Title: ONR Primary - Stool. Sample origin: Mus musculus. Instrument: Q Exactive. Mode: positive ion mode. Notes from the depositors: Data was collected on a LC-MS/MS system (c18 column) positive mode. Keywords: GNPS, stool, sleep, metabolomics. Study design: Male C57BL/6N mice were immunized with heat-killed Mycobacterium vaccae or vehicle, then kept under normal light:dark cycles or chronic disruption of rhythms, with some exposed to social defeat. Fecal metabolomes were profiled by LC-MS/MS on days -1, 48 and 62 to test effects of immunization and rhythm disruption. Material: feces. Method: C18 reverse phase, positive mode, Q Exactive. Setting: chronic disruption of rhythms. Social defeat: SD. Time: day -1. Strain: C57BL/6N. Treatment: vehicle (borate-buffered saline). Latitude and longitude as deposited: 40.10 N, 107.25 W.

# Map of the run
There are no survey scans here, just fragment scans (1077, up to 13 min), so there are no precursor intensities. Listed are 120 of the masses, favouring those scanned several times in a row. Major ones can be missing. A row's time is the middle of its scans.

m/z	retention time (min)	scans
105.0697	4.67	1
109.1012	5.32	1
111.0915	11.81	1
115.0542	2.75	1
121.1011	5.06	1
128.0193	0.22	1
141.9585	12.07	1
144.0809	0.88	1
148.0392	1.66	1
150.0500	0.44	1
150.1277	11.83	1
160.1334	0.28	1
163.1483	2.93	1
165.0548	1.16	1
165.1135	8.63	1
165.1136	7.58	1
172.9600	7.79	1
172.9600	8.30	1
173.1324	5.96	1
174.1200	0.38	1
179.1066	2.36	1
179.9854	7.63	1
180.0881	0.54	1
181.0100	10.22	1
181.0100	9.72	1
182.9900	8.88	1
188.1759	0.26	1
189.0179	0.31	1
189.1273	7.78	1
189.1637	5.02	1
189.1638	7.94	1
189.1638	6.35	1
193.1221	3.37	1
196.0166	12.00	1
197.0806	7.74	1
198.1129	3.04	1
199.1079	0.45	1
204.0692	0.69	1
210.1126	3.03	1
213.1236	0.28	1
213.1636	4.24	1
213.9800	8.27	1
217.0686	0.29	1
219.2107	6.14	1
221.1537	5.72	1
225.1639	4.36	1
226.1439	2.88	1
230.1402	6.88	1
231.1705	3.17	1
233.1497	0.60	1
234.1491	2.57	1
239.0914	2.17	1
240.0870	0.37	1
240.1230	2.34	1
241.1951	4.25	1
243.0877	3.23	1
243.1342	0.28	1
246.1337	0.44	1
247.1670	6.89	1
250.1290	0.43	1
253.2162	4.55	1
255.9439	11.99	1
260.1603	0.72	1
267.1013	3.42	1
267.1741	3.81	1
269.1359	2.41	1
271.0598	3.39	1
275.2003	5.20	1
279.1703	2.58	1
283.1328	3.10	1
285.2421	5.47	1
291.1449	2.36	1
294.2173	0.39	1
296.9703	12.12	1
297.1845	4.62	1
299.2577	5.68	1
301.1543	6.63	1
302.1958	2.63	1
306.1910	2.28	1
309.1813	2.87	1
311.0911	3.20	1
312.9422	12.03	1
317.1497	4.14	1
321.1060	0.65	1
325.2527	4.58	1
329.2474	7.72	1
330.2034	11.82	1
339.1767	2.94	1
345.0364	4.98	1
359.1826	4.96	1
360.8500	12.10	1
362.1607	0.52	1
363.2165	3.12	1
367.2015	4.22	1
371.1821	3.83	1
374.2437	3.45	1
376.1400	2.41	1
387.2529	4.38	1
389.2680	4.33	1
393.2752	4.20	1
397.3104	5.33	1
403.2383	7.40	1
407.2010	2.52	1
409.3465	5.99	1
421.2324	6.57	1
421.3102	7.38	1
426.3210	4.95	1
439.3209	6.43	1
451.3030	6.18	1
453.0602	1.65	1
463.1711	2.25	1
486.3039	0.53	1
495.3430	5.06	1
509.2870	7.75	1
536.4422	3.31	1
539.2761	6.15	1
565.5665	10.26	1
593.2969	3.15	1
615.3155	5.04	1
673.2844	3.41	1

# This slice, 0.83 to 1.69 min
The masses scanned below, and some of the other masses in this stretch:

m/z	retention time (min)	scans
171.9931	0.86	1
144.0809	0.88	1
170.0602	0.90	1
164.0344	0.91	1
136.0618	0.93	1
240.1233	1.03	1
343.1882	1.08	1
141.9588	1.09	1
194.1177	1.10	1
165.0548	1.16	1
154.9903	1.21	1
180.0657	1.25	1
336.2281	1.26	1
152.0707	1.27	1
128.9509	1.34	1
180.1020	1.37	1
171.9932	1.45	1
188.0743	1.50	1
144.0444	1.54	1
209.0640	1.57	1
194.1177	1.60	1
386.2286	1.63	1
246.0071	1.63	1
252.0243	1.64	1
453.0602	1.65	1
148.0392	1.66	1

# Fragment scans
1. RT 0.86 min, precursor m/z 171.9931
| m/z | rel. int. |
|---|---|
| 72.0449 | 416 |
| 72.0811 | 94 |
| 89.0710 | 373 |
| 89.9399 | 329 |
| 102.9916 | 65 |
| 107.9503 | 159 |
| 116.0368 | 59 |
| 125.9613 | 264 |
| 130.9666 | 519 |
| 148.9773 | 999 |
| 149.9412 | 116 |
Reads as inorganic or metal-containing ion.

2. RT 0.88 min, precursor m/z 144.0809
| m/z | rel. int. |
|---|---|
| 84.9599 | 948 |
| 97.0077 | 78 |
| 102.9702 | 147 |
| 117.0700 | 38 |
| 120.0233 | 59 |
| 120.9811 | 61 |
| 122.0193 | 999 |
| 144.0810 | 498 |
Best ion formula, uncertain: C10H10N+. Possibly formed in the source. Much of the strong signal is not assigned to this ion.

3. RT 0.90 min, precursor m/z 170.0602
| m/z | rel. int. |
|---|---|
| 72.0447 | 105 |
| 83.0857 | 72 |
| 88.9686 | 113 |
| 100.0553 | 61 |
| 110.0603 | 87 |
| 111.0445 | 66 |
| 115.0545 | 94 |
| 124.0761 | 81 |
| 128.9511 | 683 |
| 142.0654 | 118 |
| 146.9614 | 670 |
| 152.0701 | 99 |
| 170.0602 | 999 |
The ion is C11H8NO+.

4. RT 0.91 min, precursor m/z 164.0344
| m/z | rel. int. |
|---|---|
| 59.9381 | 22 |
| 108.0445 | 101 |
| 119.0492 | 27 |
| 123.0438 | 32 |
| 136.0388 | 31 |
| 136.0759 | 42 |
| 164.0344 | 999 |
C8H6NO3+; most likely C8H5NO3 as [M+H]+. No structure assigned.
Peaks: 164.0344 C8H6NO3+ (precursor); 136.0388 C7H6NO2+ (loss of CO); 108.0445 C6H6NO+ (loss of C2O2)

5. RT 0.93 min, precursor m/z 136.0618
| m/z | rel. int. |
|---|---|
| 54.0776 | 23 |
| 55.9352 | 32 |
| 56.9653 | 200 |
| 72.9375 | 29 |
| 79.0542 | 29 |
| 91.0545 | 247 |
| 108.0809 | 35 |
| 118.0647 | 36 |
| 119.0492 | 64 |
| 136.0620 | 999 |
Best ion formula, uncertain: C5H6N5+.

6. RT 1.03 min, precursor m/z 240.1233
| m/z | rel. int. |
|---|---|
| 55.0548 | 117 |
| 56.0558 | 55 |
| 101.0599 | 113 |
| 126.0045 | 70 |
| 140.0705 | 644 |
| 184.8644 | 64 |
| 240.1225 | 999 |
Best ion formula, uncertain: C12H18NO4+.
Peaks: 240.1225 C12H18NO4+ (precursor); 140.0705 C7H10NO2+; 101.0599 C5H9O2+; 55.0548 C4H7+

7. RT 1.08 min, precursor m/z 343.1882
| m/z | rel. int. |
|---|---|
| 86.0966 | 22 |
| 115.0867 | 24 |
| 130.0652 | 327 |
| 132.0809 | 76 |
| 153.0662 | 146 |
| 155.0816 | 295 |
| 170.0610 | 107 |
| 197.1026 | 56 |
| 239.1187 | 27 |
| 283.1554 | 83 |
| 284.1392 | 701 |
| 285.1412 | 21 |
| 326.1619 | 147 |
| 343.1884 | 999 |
[M+H]+ of C17H22N6O2; a weak lead is NC(N)=NCCCC1NC(=O)C(Cc2c[nH]c3ccccc23)NC1=O or something close to it. Class: Indoles and derivatives.
Peaks: 343.1884 C17H23N6O2+ (precursor); 326.1619 C17H20N5O2+ (loss of NH3); 284.1392 C16H18N3O2+ (loss of CH5N3); 283.1554 C16H19N4O+ (loss of CH4N2O); 197.1026 C8H13N4O2+; 170.0610 C11H8NO+; 155.0816 C7H11N2O2+; 153.0662 C7H9N2O2+; 132.0809 C9H10N+; 130.0652 C9H8N+

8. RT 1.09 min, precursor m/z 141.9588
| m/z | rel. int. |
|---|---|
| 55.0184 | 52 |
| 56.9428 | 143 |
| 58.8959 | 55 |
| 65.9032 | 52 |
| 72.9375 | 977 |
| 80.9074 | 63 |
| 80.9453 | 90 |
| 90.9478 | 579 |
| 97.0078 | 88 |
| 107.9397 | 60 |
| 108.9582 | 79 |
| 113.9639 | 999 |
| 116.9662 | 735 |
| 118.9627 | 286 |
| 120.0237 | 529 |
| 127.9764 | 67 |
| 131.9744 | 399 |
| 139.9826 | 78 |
Reads as inorganic or metal-containing ion.

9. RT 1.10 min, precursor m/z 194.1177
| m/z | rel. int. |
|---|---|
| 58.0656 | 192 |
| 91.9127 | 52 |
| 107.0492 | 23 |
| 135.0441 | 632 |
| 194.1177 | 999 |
[M]+ of C11H16NO2; best candidate, uncertain: (4-carboxyphenyl)methyl-trimethylazanium, C[N+](C)(C)Cc1ccc(C(=O)O)cc1.
Structure candidates for C11H16NO2 [M]+, most likely first: 0.58 (4-carboxyphenyl)methyl-trimethylazanium, C[N+](C)(C)Cc1ccc(C(=O)O)cc1; 0.06 (3-carboxyphenyl)methyl-trimethylazanium, C[N+](C)(C)Cc1cccc(C(=O)O)c1; 0.36 none of these
Peaks: 194.1177 C11H16NO2+ (precursor); 135.0441 C8H7O2+ (loss of C3H9N); 58.0656 C3H8N+

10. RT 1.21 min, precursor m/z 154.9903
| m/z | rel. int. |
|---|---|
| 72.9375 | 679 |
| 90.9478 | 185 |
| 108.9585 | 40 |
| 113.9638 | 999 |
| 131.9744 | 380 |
Reads as inorganic or metal-containing ion.

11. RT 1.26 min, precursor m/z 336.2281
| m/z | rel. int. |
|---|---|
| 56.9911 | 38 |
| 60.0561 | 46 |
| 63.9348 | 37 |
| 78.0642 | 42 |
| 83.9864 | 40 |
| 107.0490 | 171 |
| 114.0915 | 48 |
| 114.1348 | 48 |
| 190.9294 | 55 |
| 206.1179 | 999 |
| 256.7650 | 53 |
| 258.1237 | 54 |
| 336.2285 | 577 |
C18H30N3O3+; most likely C18H29N3O3 as [M+H]+. No structure assigned. This scan alone may not settle the call.
Structure candidates for C18H29N3O3 [M+H]+, most likely first: 0.20 CC(=O)NCCCCNCCCNC(=O)CCc1ccc(O)cc1 (in silico); 0.80 none of these
Peaks: 336.2285 C18H30N3O3+ (precursor); 206.1179 C12H16NO2+; 114.0915 C6H12NO+; 107.0490 C7H7O+

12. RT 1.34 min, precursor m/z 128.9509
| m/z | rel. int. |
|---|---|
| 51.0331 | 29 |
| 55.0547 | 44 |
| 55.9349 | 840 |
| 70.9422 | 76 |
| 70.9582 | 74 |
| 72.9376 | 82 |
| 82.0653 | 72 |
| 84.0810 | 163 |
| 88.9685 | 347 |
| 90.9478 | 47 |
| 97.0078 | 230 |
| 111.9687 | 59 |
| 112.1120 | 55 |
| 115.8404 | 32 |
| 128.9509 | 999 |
Reads as inorganic or metal-containing ion.

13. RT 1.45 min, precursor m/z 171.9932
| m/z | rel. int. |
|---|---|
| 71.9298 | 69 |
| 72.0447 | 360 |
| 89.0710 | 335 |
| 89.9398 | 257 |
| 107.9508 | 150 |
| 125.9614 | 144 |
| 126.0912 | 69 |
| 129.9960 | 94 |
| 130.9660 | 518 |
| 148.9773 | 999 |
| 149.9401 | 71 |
Reads as inorganic or metal-containing ion.

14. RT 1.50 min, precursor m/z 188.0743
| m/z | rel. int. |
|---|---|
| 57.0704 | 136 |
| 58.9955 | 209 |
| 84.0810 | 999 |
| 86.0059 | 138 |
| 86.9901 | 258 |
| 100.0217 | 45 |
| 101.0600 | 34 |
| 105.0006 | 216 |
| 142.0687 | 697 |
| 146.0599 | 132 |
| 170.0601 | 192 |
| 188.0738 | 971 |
C8H14NO2S+; most likely C8H13NO2S as [M+H]+. No structure assigned.
Structure candidates for C8H13NO2S [M+H]+, most likely first: 0.34 2-butan-2-yl-4,5-dihydro-1,3-thiazole-4-carboxylic acid, CCC(C)C1=NC(C(=O)O)CS1; 0.11 CCCCC1=NC(C(=O)O)CS1 (in silico); 0.55 none of these
Peaks: 188.0738 C8H14NO2S+ (precursor); 142.0687 C7H12NS+ (loss of CH2O2); 105.0006 C3H5O2S+ (loss of C5H9N); 100.0217 C4H6NS+ (loss of C4H8O2); 86.9901 C3H3OS+; 86.0059 C3H4NS+; 84.0810 C5H10N+; 58.9955 C2H3S+; 57.0704 C4H9+

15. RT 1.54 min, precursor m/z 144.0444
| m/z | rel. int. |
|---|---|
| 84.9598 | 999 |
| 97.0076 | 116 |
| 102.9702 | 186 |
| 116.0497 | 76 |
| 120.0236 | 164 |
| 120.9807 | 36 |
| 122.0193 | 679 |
Best ion formula, uncertain: C9H6NO+. This scan alone may not settle the call. Much of the strong signal is not assigned to this ion.

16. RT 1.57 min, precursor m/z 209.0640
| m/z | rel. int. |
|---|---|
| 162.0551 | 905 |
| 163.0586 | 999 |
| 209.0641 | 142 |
The ion is C10H10NO4+. What was isolated is the M+1 isotope of that ion.

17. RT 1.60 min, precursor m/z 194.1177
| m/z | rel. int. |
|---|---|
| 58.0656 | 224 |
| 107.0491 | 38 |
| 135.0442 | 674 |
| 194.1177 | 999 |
[M]+ of C11H16NO2; best candidate, uncertain: (4-carboxyphenyl)methyl-trimethylazanium, C[N+](C)(C)Cc1ccc(C(=O)O)cc1.
Structure candidates for C11H16NO2 [M]+, most likely first: 0.58 (4-carboxyphenyl)methyl-trimethylazanium, C[N+](C)(C)Cc1ccc(C(=O)O)cc1; 0.06 (3-carboxyphenyl)methyl-trimethylazanium, C[N+](C)(C)Cc1cccc(C(=O)O)c1; 0.36 none of these
Peaks: 194.1177 C11H16NO2+ (precursor); 135.0442 C8H7O2+ (loss of C3H9N); 107.0491 C7H7O+ (loss of C4H9NO); 58.0656 C3H8N+

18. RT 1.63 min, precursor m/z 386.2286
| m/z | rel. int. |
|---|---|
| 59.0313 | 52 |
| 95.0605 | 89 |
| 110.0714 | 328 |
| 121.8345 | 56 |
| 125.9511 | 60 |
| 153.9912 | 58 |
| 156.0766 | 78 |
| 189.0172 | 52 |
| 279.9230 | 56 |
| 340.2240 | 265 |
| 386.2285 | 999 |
Best ion formula, uncertain: C18H32N3O6+.
Peaks: 386.2285 C18H32N3O6+ (precursor); 340.2240 C17H30N3O4+ (loss of CH2O2); 156.0766 C6H10N3O2+; 110.0714 C5H8N3+; 95.0605 C5H7N2+

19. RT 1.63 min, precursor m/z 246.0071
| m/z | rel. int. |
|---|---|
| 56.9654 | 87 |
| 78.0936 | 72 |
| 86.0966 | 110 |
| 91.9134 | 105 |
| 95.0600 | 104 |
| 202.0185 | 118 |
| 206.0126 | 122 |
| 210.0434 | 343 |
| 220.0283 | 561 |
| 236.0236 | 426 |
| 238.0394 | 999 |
Precursor loses CO2 to 202.0185. No confident formula. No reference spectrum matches.

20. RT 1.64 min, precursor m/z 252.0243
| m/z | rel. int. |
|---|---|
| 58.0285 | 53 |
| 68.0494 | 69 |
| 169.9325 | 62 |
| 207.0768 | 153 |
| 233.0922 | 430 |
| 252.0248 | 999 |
By mass alone: 58.0285 C2H4NO+. No confident formula. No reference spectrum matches.

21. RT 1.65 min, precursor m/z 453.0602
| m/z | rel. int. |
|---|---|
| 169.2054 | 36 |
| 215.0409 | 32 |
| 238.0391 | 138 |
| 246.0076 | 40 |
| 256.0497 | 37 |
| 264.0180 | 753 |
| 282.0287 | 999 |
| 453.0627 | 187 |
Formula candidates: C18H17N2O10S+ 0.40. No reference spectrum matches.

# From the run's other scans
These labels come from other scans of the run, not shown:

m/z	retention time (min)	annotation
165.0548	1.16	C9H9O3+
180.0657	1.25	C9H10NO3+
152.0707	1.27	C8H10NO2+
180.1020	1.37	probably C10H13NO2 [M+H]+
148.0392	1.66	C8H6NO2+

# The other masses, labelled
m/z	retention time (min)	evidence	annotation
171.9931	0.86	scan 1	probably an inorganic or metal-containing ion
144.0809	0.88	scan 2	tentatively C10H10N+ (the spectrum may be mixed)
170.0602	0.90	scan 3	probably C11H8NO+
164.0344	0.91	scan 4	probably C8H5NO3 [M+H]+
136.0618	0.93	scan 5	tentatively C5H6N5+
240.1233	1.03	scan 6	tentatively C12H18NO4+
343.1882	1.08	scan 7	tentatively NC(N)=NCCCC1NC(=O)C(Cc2c[nH]c3ccccc23)NC1=O or an isomer, C17H22N6O2 [M+H]+
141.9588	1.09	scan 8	probably an inorganic or metal-containing ion
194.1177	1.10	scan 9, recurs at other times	tentatively (4-carboxyphenyl)methyl-trimethylazanium, C11H16NO2 [M]+, usually a lab contaminant (perhaps background, or a peak's tail)
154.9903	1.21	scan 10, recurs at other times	probably an inorganic or metal-containing ion (perhaps background, or a peak's tail)
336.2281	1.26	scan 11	probably C18H29N3O3 [M+H]+
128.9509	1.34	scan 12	probably an inorganic or metal-containing ion
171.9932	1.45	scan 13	probably an inorganic or metal-containing ion
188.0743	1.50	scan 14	probably C8H13NO2S [M+H]+
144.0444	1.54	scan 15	tentatively C9H6NO+ (the spectrum may be mixed)
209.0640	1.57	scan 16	perhaps an isotope peak of C10H10NO4+
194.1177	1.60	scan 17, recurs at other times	tentatively (4-carboxyphenyl)methyl-trimethylazanium, C11H16NO2 [M]+, usually a lab contaminant (perhaps background, or a peak's tail)
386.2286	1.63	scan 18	tentatively C18H32N3O6+
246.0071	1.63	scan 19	unknown
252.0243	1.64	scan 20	unknown
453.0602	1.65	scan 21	unknown